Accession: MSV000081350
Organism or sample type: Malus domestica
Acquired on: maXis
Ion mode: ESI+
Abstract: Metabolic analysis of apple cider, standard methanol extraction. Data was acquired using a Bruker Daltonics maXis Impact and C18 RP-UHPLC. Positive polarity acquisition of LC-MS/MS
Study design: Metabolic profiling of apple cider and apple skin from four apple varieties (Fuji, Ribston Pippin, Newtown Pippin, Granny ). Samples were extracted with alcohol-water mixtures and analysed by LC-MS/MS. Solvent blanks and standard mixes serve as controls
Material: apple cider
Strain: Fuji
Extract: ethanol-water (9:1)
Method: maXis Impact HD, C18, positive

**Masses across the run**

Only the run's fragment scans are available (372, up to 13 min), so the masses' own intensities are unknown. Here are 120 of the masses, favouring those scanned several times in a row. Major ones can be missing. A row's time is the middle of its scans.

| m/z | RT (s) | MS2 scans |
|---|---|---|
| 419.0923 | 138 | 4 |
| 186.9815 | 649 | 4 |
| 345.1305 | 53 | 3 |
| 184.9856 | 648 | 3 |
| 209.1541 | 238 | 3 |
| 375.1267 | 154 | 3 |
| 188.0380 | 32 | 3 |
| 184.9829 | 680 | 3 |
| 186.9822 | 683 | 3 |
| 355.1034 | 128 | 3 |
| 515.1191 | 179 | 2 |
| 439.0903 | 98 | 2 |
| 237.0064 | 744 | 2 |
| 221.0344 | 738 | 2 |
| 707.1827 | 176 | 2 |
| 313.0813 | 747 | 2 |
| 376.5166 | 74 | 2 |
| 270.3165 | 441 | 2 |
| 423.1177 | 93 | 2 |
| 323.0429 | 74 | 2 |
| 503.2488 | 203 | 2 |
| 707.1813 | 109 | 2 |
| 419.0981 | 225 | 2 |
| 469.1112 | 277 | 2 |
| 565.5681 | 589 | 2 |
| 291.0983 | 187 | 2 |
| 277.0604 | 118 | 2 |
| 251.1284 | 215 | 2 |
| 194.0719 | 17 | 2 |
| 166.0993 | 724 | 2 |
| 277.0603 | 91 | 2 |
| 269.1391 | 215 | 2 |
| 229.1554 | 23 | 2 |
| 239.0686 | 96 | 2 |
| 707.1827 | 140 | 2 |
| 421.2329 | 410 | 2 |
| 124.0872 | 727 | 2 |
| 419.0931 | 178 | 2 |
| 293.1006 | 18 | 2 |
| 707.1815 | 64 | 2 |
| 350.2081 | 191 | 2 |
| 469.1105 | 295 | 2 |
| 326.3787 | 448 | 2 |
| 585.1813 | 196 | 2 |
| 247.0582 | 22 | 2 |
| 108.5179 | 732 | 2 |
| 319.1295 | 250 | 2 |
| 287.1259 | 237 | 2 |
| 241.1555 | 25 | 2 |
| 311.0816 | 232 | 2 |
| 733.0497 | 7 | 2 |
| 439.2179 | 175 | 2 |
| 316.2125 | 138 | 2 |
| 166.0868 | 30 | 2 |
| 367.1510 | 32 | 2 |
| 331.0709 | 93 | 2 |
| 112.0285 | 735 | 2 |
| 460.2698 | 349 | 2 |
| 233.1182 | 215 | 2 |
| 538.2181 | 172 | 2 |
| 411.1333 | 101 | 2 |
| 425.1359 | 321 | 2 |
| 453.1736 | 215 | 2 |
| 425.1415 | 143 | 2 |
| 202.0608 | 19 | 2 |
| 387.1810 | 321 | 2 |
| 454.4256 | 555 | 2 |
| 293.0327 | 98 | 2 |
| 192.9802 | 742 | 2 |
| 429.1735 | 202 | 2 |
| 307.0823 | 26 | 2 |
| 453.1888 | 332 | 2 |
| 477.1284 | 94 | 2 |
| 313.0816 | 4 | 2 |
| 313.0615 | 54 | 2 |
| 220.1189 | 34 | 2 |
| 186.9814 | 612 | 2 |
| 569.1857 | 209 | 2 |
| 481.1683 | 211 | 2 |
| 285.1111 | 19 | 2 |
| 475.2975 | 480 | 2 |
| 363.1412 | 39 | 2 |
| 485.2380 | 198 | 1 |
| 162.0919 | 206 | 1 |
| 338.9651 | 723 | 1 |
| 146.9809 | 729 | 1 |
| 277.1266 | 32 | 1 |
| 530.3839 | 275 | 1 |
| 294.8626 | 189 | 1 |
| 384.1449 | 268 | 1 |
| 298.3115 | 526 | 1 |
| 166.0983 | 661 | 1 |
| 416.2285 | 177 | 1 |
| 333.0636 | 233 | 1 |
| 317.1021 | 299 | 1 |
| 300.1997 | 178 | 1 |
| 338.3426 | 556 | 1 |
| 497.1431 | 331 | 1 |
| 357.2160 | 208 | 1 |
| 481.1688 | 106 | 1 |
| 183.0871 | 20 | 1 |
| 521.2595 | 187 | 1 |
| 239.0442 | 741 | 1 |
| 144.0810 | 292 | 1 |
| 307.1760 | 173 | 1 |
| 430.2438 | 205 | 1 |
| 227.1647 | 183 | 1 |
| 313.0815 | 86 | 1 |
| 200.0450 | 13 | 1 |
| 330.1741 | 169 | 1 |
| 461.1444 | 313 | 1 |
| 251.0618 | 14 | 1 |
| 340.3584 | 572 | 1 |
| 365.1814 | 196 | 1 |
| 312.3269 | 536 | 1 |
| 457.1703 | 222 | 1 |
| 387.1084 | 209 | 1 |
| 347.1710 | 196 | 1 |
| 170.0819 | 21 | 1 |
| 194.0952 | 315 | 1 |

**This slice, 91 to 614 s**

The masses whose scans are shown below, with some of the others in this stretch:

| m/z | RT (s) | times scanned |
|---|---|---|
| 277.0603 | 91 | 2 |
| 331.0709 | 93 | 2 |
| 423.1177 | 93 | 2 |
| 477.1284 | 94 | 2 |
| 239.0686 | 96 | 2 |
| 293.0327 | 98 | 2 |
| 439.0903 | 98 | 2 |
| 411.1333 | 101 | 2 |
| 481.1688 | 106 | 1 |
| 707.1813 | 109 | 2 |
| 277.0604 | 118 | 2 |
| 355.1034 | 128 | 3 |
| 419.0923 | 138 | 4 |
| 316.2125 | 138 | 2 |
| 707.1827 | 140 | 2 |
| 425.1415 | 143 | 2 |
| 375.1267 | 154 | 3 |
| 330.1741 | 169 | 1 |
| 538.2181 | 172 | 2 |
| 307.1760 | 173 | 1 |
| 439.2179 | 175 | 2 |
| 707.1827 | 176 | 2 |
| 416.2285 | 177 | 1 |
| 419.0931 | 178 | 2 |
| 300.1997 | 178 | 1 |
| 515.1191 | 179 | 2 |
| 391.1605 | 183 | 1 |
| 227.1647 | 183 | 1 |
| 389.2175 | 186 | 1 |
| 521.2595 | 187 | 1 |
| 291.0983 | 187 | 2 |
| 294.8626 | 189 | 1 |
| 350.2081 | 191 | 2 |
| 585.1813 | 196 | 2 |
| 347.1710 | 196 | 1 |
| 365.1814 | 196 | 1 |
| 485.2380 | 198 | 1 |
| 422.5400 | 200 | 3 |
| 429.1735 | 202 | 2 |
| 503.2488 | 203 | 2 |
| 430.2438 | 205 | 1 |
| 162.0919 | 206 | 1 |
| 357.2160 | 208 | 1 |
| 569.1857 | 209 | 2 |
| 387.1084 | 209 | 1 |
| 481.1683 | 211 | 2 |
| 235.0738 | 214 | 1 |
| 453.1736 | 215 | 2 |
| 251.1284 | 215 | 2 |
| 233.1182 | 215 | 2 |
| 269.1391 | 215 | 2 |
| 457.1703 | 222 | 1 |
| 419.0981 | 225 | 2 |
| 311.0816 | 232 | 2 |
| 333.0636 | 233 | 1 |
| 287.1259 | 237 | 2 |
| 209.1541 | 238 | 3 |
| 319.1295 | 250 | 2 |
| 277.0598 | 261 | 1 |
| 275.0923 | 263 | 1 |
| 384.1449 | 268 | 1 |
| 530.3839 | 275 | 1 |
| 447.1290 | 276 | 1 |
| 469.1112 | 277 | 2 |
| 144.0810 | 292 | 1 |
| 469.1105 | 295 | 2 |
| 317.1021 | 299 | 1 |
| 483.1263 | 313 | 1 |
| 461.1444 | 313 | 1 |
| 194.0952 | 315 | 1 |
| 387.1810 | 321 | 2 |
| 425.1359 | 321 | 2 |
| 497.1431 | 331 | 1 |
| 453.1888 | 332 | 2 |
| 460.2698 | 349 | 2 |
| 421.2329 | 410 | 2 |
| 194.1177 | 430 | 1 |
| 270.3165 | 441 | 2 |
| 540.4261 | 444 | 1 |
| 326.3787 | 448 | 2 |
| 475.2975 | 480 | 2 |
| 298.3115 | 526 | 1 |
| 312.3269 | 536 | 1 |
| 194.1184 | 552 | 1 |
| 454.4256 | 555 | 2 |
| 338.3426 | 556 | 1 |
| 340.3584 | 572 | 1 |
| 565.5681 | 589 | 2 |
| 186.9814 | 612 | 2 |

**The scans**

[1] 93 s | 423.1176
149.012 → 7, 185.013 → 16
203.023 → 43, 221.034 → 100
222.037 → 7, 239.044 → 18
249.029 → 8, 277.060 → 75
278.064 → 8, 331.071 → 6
Formula candidates: C18H23N4O4S2+, score 0.08. Precursor loses C6H10O4 to 277.060.

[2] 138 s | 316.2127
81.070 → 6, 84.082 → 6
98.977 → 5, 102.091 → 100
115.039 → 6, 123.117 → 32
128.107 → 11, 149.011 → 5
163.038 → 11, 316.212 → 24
Likely formula C16H29NO5 ([M+H]+, ion C16H30NO5+). Confidence 0.85. Class: Fatty Acyls.
Possible structures for C16H29NO5 [M+H]+ (probability):
  COC(=O)CCC(=O)OCCN1C(C)(C)CC(O)CC1(C)C (0.21)
  COC(=O)CCC(=O)OC1CC(C)(C)N(CCO)C(C)(C)C1 (in silico) (0.06)
  not listed (0.73)
Fragment ions:
  m/z 316.212 C16H30NO5+ precursor
  m/z 128.107 C7H14NO+ loss of C9H16O4
  m/z 123.117 C9H15+ loss of C7H15NO5
  m/z 115.039 C5H7O3+
  m/z 102.091 C5H12NO+
  m/z 84.082 C5H10N+
  m/z 81.070 C6H9+

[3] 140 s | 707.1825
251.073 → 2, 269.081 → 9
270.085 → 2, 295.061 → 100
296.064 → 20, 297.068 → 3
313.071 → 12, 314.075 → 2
[M+H]+ of C32H34O18; best candidate, uncertain: O=C(OC1CC(O)(C(=O)O)CC(O)C1O)C1=Cc2cc(O)c(O)cc2C(c2ccc(O)c(O)c2)C1C(=O)OC1CC(O)(C(=O)O)CC(O)C1O. Confidence 0.51. Class: Aryltetralin lignans.
Possible structures for C32H34O18 [M+H]+ (probability):
  O=C(OC1CC(O)(C(=O)O)CC(O)C1O)C1=Cc2cc(O)c(O)cc2C(c2ccc(O)c(O)c2)C1C(=O)OC1CC(O)(C(=O)O)CC(O)C1O (0.51)
  O=C(C=Cc1cc(O)c2c(c1)C(c1ccc(O)c(O)c1)C(C(=O)OC1CC(O)(C(=O)O)CC(O)C1O)O2)OC1CC(O)(C(=O)O)CC(O)C1O (0.04)
  O=C(C=Cc1ccc(O)c2c1C(C(=O)OC1CC(O)(C(=O)O)CC(O)C1O)C(c1ccc(O)c(O)c1)O2)OC1CC(O)(C(=O)O)CC(O)C1O (0.04)
  O=C(C=Cc1cc(O)c2c(c1)C(C(=O)OC1CC(O)(C(=O)O)CC(O)C1O)C(c1ccc(O)c(O)c1)O2)OC1CC(O)(C(=O)O)CC(O)C1O (0.03)
  not listed (0.38)
Fragment ions:
  m/z 313.071 C17H13O6+
  m/z 295.061 C17H11O5+
  m/z 269.081 C16H13O4+

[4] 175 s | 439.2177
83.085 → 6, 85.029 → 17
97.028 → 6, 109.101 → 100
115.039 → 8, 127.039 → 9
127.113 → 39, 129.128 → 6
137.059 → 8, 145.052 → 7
Likely formula C19H34O11 ([M+H]+, ion C19H35O11+). Confidence 0.72. Class: Fatty Acyls.
Fragment ions:
  m/z 137.059 C8H9O2+
  m/z 129.128 C8H17O+
  m/z 127.113 C8H15O+
  m/z 127.039 C6H7O3+
  m/z 115.039 C5H7O3+
  m/z 109.101 C8H13+
  m/z 85.029 C4H5O2+
  m/z 83.085 C6H11+

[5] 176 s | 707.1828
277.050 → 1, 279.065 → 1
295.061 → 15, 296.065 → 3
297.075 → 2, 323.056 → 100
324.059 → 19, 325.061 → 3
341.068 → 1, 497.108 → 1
Best ion formula, uncertain: C32H35O18+. Confidence 0.80.
Fragment ions:
  m/z 323.056 C18H11O6+
  m/z 295.061 C17H11O5+

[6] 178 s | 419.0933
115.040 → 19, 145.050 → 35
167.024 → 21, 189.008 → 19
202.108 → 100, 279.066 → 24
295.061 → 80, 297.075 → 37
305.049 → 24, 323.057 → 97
Reads as metal adduct ion. Confidence 0.65.

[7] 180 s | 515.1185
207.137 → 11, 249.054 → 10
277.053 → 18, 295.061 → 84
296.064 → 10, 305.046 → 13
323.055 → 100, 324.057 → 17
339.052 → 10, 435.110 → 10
Likely formula C25H22O12 ([M+H]+, ion C25H23O12+). Confidence 0.79.
Fragment ions:
  m/z 435.110 C24H19O8+ loss of CH4O4
  m/z 339.052 C18H11O7+ loss of C7H12O5
  m/z 323.055 C18H11O6+ loss of C7H12O6
  m/z 295.061 C17H11O5+
  m/z 249.054 C16H9O3+

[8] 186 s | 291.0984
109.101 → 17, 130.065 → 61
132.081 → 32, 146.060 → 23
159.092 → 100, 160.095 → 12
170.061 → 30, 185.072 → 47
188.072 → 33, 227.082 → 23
[M+H]+ of C14H14N2O5; best candidate, uncertain: Malonyltryptophan, O=C(O)CC(=O)NC(Cc1c[nH]c2ccccc12)C(=O)O. Confidence 0.66. Class: Carboxylic acids and derivatives.
Possible structures for C14H14N2O5 [M+H]+ (probability):
  Malonyltryptophan, O=C(O)CC(=O)NC(Cc1c[nH]c2ccccc12)C(=O)O (0.66)
  not listed (0.34)
Fragment ions:
  m/z 227.082 C13H11N2O2+ loss of CH2O2 + H2O
  m/z 188.072 C11H10NO2+ loss of C3H5NO3
  m/z 185.072 C11H9N2O+ loss of C3H6O4
  m/z 170.061 C11H8NO+ loss of C3H7NO4
  m/z 159.092 C10H11N2+ loss of C4H4O5
  m/z 146.060 C9H8NO+ loss of C5H7NO4
  m/z 132.081 C9H10N+ loss of C5H5NO5
  m/z 130.065 C9H8N+ loss of C5H7NO5

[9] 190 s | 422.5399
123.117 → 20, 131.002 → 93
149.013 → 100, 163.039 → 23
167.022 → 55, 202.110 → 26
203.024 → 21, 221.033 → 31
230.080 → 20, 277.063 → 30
Low-mass fragments fit 123.117 C9H15+.

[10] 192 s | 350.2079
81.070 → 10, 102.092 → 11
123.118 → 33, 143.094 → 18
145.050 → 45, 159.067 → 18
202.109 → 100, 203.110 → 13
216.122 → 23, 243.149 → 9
Likely formula C18H27N3O4 ([M+H]+, ion C18H28N3O4+). A better scan would help confirm this. Confidence 0.79.
Fragment ions:
  m/z 243.149 C15H19N2O+ loss of C3H9NO3
  m/z 202.109 C9H16NO4+ loss of C9H12N2
  m/z 145.050 C6H9O4+
  m/z 123.118 C9H15+
  m/z 102.092 C5H12NO+
  m/z 81.070 C6H9+

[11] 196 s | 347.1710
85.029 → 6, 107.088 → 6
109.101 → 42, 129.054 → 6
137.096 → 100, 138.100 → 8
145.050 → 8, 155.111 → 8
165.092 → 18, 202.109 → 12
Composition C16H27O8+; not identified further. Confidence 0.99.
Fragment ions:
  m/z 165.092 C10H13O2+ loss of C6H14O6
  m/z 145.050 C6H9O4+
  m/z 137.096 C9H13O+
  m/z 109.101 C8H13+
  m/z 85.029 C4H5O2+

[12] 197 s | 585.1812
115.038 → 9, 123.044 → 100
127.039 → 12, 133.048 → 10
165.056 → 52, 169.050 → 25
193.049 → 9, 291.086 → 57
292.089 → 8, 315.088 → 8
[M+H]+ of C26H32O15; a weak lead is 3-hydroxyphloretin 2'-O-xylosylglucoside, O=C(CCc1ccc(O)c(O)c1)c1c(O)cc(O)cc1OC1OC(COC2OCC(O)C(O)C2O)C(O)C(O)C1O or something close to it. Confidence 0.51. Class: Flavonoids.
Fragment ions:
  m/z 315.088 C17H15O6+
  m/z 291.086 C15H15O6+
  m/z 169.050 C8H9O4+
  m/z 165.056 C9H9O3+
  m/z 127.039 C6H7O3+
  m/z 123.044 C7H7O2+
  m/z 115.038 C5H7O3+

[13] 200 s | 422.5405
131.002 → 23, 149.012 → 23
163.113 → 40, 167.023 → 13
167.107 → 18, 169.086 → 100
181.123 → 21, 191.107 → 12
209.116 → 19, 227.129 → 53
Low-mass fragments fit 163.113 C11H15O+.

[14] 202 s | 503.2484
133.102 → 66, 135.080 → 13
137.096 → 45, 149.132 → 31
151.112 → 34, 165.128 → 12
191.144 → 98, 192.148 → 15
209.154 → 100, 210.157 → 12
[M+H]+ of C24H38O11; a weak lead is CC1=C(C=CC(C)OC2OC(COC3OCC(O)C(O)C3O)C(O)C(O)C2O)C(C)(C)CC(=O)C1 or something close to it. Confidence 0.50. Class: Fatty Acyls.
Possible structures for C24H38O11 [M+H]+ (probability):
  CC1=C(C=CC(C)OC2OC(COC3OCC(O)C(O)C3O)C(O)C(O)C2O)C(C)(C)CC(=O)C1 (0.25)
  CC1=CC(=O)CC(C)(C)C1C=CC(C)OC1OC(COC2OC(CO)C(O)C2O)C(O)C(O)C1O (0.07)
  CC1=C(C=CC(C)OC2OC(CO)C(O)C(O)C2OC2OCC(O)(CO)C2O)C(C)(C)CC(=O)C1 (0.05)
  3-Oxo-alpha-ionol 9-[apiosyl-(1->6)-glucoside], CC1=CC(=O)CC(C)(C)C1C=CC(C)OC1OC(COC2OCC(O)(CO)C2O)C(O)C(O)C1O (0.03)
  not listed (0.60)
Fragment ions:
  m/z 209.154 C13H21O2+
  m/z 191.144 C13H19O+
  m/z 165.128 C11H17O+
  m/z 151.112 C10H15O+
  m/z 149.132 C11H17+
  m/z 137.096 C9H13O+
  m/z 133.102 C10H13+

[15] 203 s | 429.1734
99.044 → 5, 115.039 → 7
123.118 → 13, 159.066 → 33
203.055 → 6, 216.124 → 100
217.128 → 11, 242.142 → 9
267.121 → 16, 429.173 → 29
Composition C18H30NaO10+; not identified further. A better scan would help confirm this. Much of the strong signal is not assigned to this ion.

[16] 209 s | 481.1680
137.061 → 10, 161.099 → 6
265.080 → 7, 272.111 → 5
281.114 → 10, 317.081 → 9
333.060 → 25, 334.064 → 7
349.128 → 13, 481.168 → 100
[M+Na]+ of C21H30O11; a weak lead is Gein, C=CCc1ccc(OC2OC(COC3OCC(O)C(O)C3O)C(O)C(O)C2O)c(OC)c1 or something close to it. A better scan would help confirm this. Confidence 0.51.
Possible structures for C21H30O11 [M+Na]+ (probability):
  Gein, C=CCc1ccc(OC2OC(COC3OCC(O)C(O)C3O)C(O)C(O)C2O)c(OC)c1 (0.12)
  Eugenol O-[a-Arabinofuranosyl-(1->6)-b-glucopyranoside], C=CCc1ccc(OC2OC(COC3OC(CO)C(O)C3O)C(O)C(O)C2O)c(OC)c1 (0.07)
  2-Methoxy-4-allylphenyl 6-O-apio-furanosyl-glucopyranoside, C=CCc1ccc(OC2OC(COC3OCC(O)(CO)C3O)C(O)C(O)C2O)c(OC)c1 (0.07)
  not listed (0.74)
Fragment ions:
  m/z 481.168 C21H30NaO11+ precursor
  m/z 333.060 C14H14NaO8+ loss of C7H16O3
  m/z 281.114 C16H18NaO3+
  m/z 137.061 C8H9O2+

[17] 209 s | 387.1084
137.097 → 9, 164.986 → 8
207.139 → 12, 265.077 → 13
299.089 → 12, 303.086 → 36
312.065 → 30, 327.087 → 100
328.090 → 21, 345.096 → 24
Best ion formula, uncertain: C20H19O8+. Confidence 0.84.
Fragment ions:
  m/z 345.096 C18H17O7+ loss of C2H2O
  m/z 327.087 C18H15O6+ loss of C2H4O2
  m/z 312.065 C17H12O6+•
  m/z 303.086 C16H15O6+ loss of C4H4O2
  m/z 137.097 C9H13O+

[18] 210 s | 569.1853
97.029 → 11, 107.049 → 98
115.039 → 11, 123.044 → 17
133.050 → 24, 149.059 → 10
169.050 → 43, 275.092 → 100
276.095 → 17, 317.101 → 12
Likely formula C26H32O14 ([M+H]+, ion C26H33O14+). Confidence 0.98. Class: Flavonoids.
Fragment ions:
  m/z 317.101 C17H17O6+
  m/z 275.092 C15H15O5+
  m/z 169.050 C8H9O4+
  m/z 149.059 C9H9O2+
  m/z 133.050 C5H9O4+
  m/z 123.044 C7H7O2+
  m/z 115.039 C5H7O3+
  m/z 107.049 C7H7O+
  m/z 97.029 C5H5O2+

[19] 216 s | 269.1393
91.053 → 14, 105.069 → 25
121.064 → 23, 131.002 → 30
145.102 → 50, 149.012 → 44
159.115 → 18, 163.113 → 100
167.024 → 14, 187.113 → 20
Likely formula C14H20O5 ([M+H]+, ion C14H21O5+). A better scan would help confirm this. Confidence 0.88.
Fragment ions:
  m/z 187.113 C13H15O+
  m/z 163.113 C11H15O+ loss of C3H6O4
  m/z 145.102 C11H13+ loss of C3H8O5

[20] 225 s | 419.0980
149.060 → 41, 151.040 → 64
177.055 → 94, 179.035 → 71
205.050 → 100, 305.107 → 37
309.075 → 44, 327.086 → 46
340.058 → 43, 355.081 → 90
Composition C20H19O10+; not identified further. Confidence 0.98.
Fragment ions:
  m/z 355.081 C19H15O7+ loss of CH2O2 + H2O
  m/z 340.058 C18H12O7+•
  m/z 327.086 C18H15O6+ loss of C2H4O4
  m/z 309.075 C18H13O5+ loss of C2H6O5
  m/z 205.050 C11H9O4+
  m/z 179.035 C9H7O4+
  m/z 177.055 C10H9O3+
  m/z 151.040 C8H7O3+
  m/z 149.060 C9H9O2+

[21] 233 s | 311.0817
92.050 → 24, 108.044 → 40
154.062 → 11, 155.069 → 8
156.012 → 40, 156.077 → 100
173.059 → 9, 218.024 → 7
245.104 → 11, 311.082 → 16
[M+H]+ of C12H14N4O4S, probably Sulfadimethoxine, COc1cc(NS(=O)(=O)c2ccc(N)cc2)nc(OC)n1. Confidence 0.79. Class: Benzene and substituted derivatives.
Possible structures for C12H14N4O4S [M+H]+ (probability):
  Sulfadimethoxine, COc1cc(NS(=O)(=O)c2ccc(N)cc2)nc(OC)n1 (0.79)
  sulphamoprine, COc1cc(OC)nc(NS(=O)(=O)c2ccc(N)cc2)n1 (0.09)
  Sulfadoxine, COc1ncnc(NS(=O)(=O)c2ccc(N)cc2)c1OC (0.05)
  not listed (0.07)
Fragment ions:
  m/z 311.082 C12H15N4O4S+ precursor
  m/z 245.104 C12H13N4O2+ loss of H2O2S
  m/z 218.024 C6H8N3O4S+ (piece *S(=O)(=O)Nc1cc(OC)nc(OC)n1)
  m/z 156.077 C6H10N3O2+ (piece *Nc1cc(OC)nc(OC)n1)
  m/z 156.012 C6H6NO2S+ (piece *S(=O)(=O)c1ccc(N)cc1)
  m/z 154.062 C6H8N3O2+ (piece *Nc1cc(OC)nc(OC)n1)
  m/z 108.044 C6H6NO+
  m/z 92.050 C6H6N+ (piece *c1ccc(N)cc1)

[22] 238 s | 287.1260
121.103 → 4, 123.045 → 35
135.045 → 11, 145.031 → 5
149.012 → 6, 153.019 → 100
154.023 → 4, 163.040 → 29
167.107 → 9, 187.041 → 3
Best ion formula, uncertain: C15H20NaO4+. A better scan would help confirm this. Confidence 0.81.
Fragment ions:
  m/z 167.107 C10H15O2+ loss of C5H5NaO2
  m/z 163.040 C9H7O3+ loss of C6H13NaO
  m/z 153.019 C7H5O4+ loss of C8H15Na
  m/z 135.045 C8H7O2+ loss of C7H13NaO2
  m/z 123.045 C7H7O2+ loss of C8H13NaO2

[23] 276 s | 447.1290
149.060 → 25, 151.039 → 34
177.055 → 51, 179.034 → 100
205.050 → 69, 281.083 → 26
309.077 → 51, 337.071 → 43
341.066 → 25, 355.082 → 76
Likely formula C22H22O10 ([M+H]+, ion C22H23O10+). Confidence 0.93.
Fragment ions:
  m/z 355.082 C19H15O7+ loss of C3H8O3
  m/z 341.066 C18H13O7+ loss of C4H10O3
  m/z 337.071 C19H13O6+
  m/z 309.077 C18H13O5+ loss of C4H10O5
  m/z 281.083 C17H13O4+ loss of C5H10O6
  m/z 205.050 C11H9O4+
  m/z 179.034 C9H7O4+
  m/z 177.055 C10H9O3+
  m/z 151.039 C8H7O3+
  m/z 149.060 C9H9O2+

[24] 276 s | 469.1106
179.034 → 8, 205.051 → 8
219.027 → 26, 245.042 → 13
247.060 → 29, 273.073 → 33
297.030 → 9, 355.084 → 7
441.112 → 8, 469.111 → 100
Comes out with scan 23, and together they fit one molecule, C22H22O10, as [M+H]+ there and [M+Na]+ here. So this ion is probably C22H22NaO10+.
Fragment ions:
  m/z 469.111 C22H22NaO10+ precursor
  m/z 355.084 C19H15O7+ loss of C3H7NaO3
  m/z 273.073 C13H14NaO5+ loss of C9H8O5
  m/z 245.042 C11H10NaO5+
  m/z 219.027 C9H8NaO5+
  m/z 179.034 C9H7O4+

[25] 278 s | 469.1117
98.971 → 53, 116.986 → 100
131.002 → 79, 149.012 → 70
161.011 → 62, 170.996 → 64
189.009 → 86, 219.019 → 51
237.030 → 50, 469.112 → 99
Comes out with scan 23, and the two masses fit one molecule, C22H22O10, as [M+H]+ there and [M+Na]+ here. So this ion is probably C22H22NaO10+.

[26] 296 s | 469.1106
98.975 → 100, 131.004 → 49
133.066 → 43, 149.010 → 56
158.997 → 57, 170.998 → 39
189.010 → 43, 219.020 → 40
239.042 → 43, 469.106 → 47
Formula candidates: C20H25N2O7S2+, score 0.17.

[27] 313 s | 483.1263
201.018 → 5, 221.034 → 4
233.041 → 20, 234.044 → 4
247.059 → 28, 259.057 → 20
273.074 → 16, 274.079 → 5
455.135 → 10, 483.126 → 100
Best ion formula, uncertain: C23H24NaO10+. This ion alone may not settle the call. Confidence 0.77.
Fragment ions:
  m/z 483.126 C23H24NaO10+ precursor
  m/z 455.135 C22H24NaO9+ loss of CO
  m/z 273.074 C13H14NaO5+
  m/z 259.057 C12H12NaO5+
  m/z 247.059 C11H12NaO5+
  m/z 233.041 C10H10NaO5+

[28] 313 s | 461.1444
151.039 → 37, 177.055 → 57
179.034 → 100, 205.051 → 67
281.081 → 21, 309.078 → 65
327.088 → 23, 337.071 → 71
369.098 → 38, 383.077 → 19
Best ion formula, uncertain: C23H25O10+. Confidence 0.78.
Fragment ions:
  m/z 383.077 C20H15O8+
  m/z 369.098 C20H17O7+ loss of C3H8O3
  m/z 327.088 C18H15O6+ loss of C5H10O4
  m/z 309.078 C18H13O5+ loss of C5H12O5
  m/z 281.081 C17H13O4+ loss of C6H12O6
  m/z 205.051 C11H9O4+
  m/z 179.034 C9H7O4+
  m/z 177.055 C10H9O3+
  m/z 151.039 C8H7O3+

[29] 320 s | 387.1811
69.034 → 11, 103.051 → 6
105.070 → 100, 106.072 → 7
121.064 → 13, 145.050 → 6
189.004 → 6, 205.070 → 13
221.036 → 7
Likely formula C22H26O6 ([M+H]+, ion C22H27O6+). Confidence 0.89.
Possible structures for C22H26O6 [M+H]+ (probability):
  Cc1ccc(C2OC3COC(c4ccc(C)cc4)OC3C(C(O)CO)O2)cc1 (0.51)
  Cc1ccc(C2OCC(C3OC(c4ccc(C)cc4)OC3C(O)CO)O2)cc1 (0.05)
  Cc1ccc(C2OCC(C(O)C(O)C3COC(c4ccc(C)cc4)O3)O2)cc1 (0.04)
  not listed (0.40)
Fragment ions:
  m/z 205.070 C8H13O6+ loss of C14H14
  m/z 145.050 C6H9O4+
  m/z 121.064 C8H9O+
  m/z 105.070 C8H9+
  m/z 69.034 C4H5O+

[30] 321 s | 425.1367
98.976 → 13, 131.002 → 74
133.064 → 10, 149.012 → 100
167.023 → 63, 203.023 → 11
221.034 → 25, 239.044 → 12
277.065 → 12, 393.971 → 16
Comes out with scan 29, and together they fit one molecule, C22H26O6, as [M+H]+ there and [M+K]+ here. So this ion is probably C22H26KO6+.

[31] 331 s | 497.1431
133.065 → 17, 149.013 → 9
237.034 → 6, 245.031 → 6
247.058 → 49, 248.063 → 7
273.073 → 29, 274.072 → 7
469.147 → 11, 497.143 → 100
Best ion formula, uncertain: C24H26NaO10+. Confidence 0.83.
Fragment ions:
  m/z 497.143 C24H26NaO10+ precursor
  m/z 469.147 C23H26NaO9+ loss of CO
  m/z 273.073 C13H14NaO5+
  m/z 247.058 C11H12NaO5+
  m/z 133.065 C9H9O+

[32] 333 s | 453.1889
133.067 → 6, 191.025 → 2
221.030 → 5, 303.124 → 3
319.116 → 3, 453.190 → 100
Composition C24H30NaO7+; not identified further. This ion alone may not settle the call.

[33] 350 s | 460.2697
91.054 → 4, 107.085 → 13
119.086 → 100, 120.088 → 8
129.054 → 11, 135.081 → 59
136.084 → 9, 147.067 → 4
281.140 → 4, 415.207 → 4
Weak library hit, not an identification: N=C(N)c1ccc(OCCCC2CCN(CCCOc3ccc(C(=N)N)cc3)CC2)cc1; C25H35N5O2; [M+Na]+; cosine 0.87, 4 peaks. Low-mass fragments fit 135.081 C9H11O+, 119.086 C9H11+, 107.085 C8H11+.

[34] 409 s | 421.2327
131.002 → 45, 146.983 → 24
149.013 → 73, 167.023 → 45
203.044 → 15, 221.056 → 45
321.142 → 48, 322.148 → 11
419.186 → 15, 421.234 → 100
[M+Na]+ of C18H39O7P, probably Tri(butoxyethyl)phosphate, CCCCOCCOP(=O)(OCCOCCCC)OCCOCCCC. Confidence 0.87. Class: Organic phosphoric acids and derivatives.
Possible structures for C18H39O7P [M+Na]+ (probability):
  Tri(butoxyethyl)phosphate, CCCCOCCOP(=O)(OCCOCCCC)OCCOCCCC (0.87)
  not listed (0.13)
Fragment ions:
  m/z 421.234 C18H39NaO7P+ precursor
  m/z 221.056 C6H15NaO5P+
  m/z 203.044 C6H13NaO4P+
  m/z 146.983 C2H5NaO4P+

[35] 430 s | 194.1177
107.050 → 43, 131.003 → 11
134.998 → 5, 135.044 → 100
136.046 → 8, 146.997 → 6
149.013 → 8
Composition C11H16NO2+; not identified further. Confidence 0.99.
Fragment ions:
  m/z 135.044 C8H7O2+ loss of C3H9N
  m/z 107.050 C7H7O+ loss of C4H9NO

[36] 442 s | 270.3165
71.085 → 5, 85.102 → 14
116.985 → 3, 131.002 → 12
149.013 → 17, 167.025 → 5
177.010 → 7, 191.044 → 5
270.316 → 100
Composition C18H40N+; not identified further.

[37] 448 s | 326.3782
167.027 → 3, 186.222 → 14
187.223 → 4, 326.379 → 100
Likely Didecyl-dimethylammonium, CCCCCCCCCC[N+](C)(C)CCCCCCCCCC or a close isomer (C22H48N, [M]+). Confidence 0.88. Class: Organonitrogen compounds.
Fragment ions:
  m/z 326.379 C22H48N+ precursor
  m/z 186.222 C12H28N+ loss of C10H20

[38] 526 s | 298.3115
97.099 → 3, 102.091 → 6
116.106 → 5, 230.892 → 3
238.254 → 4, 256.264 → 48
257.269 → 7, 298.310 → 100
Likely formula C19H39NO ([M+H]+, ion C19H40NO+). Confidence 0.85.
Fragment ions:
  m/z 298.310 C19H40NO+ precursor
  m/z 256.264 C16H34NO+ loss of C3H6
  m/z 238.254 C16H32N+ loss of C3H8O
  m/z 116.106 C6H14NO+ loss of C13H26
  m/z 102.091 C5H12NO+ loss of C14H28

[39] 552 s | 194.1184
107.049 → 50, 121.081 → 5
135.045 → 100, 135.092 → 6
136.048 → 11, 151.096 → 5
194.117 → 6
Composition C11H16NO2+; not identified further. Confidence 1.00.
Possible structures (probability):
  (4-carboxyphenyl)methyl-trimethylazanium, C[N+](C)(C)Cc1ccc(C(=O)O)cc1 as [M]+ (0.14)
  2-phenyl-2-(trimethylazaniumyl)acetate, C[N+](C)(C)C(C(=O)[O-])c1ccccc1 as [M+H]+ (0.03)
  C[N+](C)(C)CC(=O)c1ccc(O)cc1 as [M]+ (in silico) (0.03)
  not listed (0.80)
Fragment ions:
  m/z 194.117 C11H16NO2+ precursor
  m/z 135.045 C8H7O2+ loss of C3H9N
  m/z 107.049 C7H7O+ loss of C4H9NO

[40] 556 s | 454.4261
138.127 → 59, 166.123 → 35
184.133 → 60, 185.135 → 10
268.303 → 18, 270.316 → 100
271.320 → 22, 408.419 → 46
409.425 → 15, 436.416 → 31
[M+H]+ of C28H55NO3; a weak lead is 10-(octadecylamino)-10-oxodecanoic acid, CCCCCCCCCCCCCCCCCCNC(=O)CCCCCCCCC(=O)O or something close to it. Confidence 0.69. Class: Fatty Acyls.
Fragment ions:
  m/z 436.416 C28H54NO2+ loss of H2O
  m/z 408.419 C27H54NO+ loss of CH2O2
  m/z 270.316 C18H40N+ loss of C10H16O3
  m/z 184.133 C10H18NO2+
  m/z 166.123 C10H16NO+
  m/z 138.127 C9H16N+

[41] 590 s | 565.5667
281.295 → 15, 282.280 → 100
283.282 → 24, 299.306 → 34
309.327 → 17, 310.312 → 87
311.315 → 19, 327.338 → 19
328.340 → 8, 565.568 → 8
Likely N-[2-(hexadecanoylamino)ethyl]octadecanamide, CCCCCCCCCCCCCCCCCC(=O)NCCNC(=O)CCCCCCCCCCCCCCC or a close isomer (C36H72N2O2, [M+H]+). Confidence 0.73. Class: Fatty Acyls.
Fragment ions:
  m/z 565.568 C36H73N2O2+ precursor
  m/z 327.338 C20H43N2O+
  m/z 310.312 C20H40NO+
  m/z 309.327 C20H41N2+
  m/z 299.306 C18H39N2O+
  m/z 282.280 C18H36NO+
  m/z 281.295 C18H37N2+

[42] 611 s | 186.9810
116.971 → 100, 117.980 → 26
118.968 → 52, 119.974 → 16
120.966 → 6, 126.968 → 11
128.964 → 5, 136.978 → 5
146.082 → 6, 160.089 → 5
Reads as inorganic or metal-containing ion. Confidence 0.80.

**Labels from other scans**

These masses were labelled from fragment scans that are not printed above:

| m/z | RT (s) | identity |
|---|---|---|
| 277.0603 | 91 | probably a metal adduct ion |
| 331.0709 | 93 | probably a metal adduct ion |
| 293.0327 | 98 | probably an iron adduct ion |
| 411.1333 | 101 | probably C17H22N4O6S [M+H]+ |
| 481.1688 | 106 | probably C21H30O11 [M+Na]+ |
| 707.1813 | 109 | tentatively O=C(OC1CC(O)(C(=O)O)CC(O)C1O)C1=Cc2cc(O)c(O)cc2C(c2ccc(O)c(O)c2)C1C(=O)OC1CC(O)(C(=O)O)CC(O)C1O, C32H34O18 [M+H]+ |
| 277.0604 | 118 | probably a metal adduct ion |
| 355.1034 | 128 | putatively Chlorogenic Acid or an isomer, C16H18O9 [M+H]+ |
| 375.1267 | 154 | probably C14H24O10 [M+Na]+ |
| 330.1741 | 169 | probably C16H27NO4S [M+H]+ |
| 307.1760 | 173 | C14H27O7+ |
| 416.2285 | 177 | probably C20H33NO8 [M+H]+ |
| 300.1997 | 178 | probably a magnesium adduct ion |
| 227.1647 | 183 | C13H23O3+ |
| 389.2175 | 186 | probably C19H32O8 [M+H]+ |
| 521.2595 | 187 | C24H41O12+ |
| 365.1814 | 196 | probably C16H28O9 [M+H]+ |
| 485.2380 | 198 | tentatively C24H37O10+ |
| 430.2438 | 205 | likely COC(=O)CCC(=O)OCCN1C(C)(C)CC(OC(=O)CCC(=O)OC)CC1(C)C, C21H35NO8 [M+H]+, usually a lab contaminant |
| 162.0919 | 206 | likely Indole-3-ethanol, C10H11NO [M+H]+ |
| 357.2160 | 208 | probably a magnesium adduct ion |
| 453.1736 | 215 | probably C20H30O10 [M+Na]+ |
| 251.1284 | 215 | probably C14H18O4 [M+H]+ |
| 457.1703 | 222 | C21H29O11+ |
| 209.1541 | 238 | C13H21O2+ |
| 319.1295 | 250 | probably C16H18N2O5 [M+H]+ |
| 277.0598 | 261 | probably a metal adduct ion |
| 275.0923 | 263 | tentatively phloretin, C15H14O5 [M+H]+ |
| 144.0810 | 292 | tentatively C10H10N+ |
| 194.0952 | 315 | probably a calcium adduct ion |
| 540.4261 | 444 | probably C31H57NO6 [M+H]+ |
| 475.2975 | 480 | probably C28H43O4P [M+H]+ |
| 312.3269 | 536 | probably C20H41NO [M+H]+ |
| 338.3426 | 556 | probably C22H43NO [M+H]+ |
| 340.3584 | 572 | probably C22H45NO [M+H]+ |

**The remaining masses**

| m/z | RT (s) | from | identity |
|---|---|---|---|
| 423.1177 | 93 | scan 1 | not assigned |
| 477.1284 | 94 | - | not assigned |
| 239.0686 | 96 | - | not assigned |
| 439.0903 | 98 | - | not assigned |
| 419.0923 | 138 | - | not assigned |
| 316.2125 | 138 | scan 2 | probably C16H29NO5 [M+H]+ |
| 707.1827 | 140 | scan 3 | tentatively O=C(OC1CC(O)(C(=O)O)CC(O)C1O)C1=Cc2cc(O)c(O)cc2C(c2ccc(O)c(O)c2)C1C(=O)OC1CC(O)(C(=O)O)CC(O)C1O, C32H34O18 [M+H]+ |
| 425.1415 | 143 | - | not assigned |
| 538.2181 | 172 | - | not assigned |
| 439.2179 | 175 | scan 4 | probably C19H34O11 [M+H]+ |
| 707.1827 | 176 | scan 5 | tentatively C32H35O18+ |
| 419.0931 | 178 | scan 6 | probably a metal adduct ion |
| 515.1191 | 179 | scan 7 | probably C25H22O12 [M+H]+ |
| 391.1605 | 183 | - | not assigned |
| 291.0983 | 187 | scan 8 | tentatively Malonyltryptophan, C14H14N2O5 [M+H]+ |
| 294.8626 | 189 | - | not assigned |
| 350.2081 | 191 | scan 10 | probably C18H27N3O4 [M+H]+ |
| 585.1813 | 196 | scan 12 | tentatively 3-hydroxyphloretin 2'-O-xylosylglucoside or an isomer, C26H32O15 [M+H]+ |
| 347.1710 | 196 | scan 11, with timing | probably [M+H-H2O]+ of the molecule that gives 365.1814 (C16H28O9) |
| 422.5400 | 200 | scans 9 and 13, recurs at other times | not assigned (perhaps background, or a peak's tail) |
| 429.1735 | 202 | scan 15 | probably C18H30NaO10+ (the spectrum may be mixed) |
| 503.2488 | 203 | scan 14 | tentatively CC1=C(C=CC(C)OC2OC(COC3OCC(O)C(O)C3O)C(O)C(O)C2O)C(C)(C)CC(=O)C1 or an isomer, C24H38O11 [M+H]+ |
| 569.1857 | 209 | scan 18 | probably C26H32O14 [M+H]+ |
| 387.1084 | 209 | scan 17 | tentatively C20H19O8+ |
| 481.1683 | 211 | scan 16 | tentatively Gein or an isomer, C21H30O11 [M+Na]+ |
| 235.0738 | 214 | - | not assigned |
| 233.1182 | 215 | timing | probably [M+H-2H2O]+ of the molecule that gives 269.1391 (C14H20O5) |
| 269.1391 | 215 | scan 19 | probably C14H20O5 [M+H]+ |
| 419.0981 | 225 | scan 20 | C20H19O10+ |
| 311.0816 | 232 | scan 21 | likely Sulfadimethoxine, C12H14N4O4S [M+H]+, often an added standard |
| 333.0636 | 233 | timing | probably [M+Na]+ of the molecule that gives 311.0816 (likely Sulfadimethoxine), often an added standard |
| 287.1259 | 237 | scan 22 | tentatively C15H20NaO4+ |
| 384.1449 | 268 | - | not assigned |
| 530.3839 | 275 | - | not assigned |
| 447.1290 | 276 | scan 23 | probably C22H22O10 [M+H]+ |
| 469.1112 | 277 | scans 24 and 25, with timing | probably [M+Na]+ of the molecule that gives 447.1290 (C22H22O10) |
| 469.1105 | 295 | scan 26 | not assigned |
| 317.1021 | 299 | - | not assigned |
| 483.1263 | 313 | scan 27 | tentatively C23H24NaO10+ |
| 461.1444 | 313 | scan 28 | tentatively C23H25O10+ |
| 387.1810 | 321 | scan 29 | probably C22H26O6 [M+H]+ |
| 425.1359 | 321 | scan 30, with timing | probably [M+K]+ of the molecule that gives 387.1810 (C22H26O6) |
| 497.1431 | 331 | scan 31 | tentatively C24H26NaO10+ |
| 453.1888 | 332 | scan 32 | probably C24H30NaO7+ |
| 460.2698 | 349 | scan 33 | not assigned |
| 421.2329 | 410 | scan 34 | likely Tri(butoxyethyl)phosphate, C18H39O7P [M+Na]+, usually a lab contaminant |
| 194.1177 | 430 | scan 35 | C11H16NO2+ |
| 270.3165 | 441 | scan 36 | probably C18H40N+ |
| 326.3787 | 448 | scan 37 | likely Didecyl-dimethylammonium or an isomer, C22H48N [M]+, usually a lab contaminant |
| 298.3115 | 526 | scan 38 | probably C19H39NO [M+H]+ |
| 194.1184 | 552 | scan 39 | C11H16NO2+ |
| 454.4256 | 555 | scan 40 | tentatively 10-(octadecylamino)-10-oxodecanoic acid or an isomer, C28H55NO3 [M+H]+, usually a lab contaminant |
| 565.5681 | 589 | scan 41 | likely N-[2-(hexadecanoylamino)ethyl]octadecanamide or an isomer, C36H72N2O2 [M+H]+, usually a lab contaminant |
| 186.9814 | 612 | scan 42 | probably an inorganic or metal-containing ion |

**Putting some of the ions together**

- At 196 s, 2 masses probably come from one molecule, C16H28O9: 365.1814 [M+H]+ and 347.1710 [M+H-H2O]+.
- At 215 s, 2 masses probably come from one molecule, C14H20O5: 269.1391 [M+H]+ and 233.1182 [M+H-2H2O]+.
- At 232 s, 2 masses probably come from one molecule, likely Sulfadimethoxine (C12H14N4O4S), often an added standard: 311.0816 [M+H]+ and 333.0636 [M+Na]+.
- At 276 s, 2 masses probably come from one molecule, C22H22O10: 447.1290 [M+H]+ and 469.1112 [M+Na]+.
- At 321 s, 2 masses probably come from one molecule, C22H26O6: 387.1810 [M+H]+ and 425.1359 [M+K]+.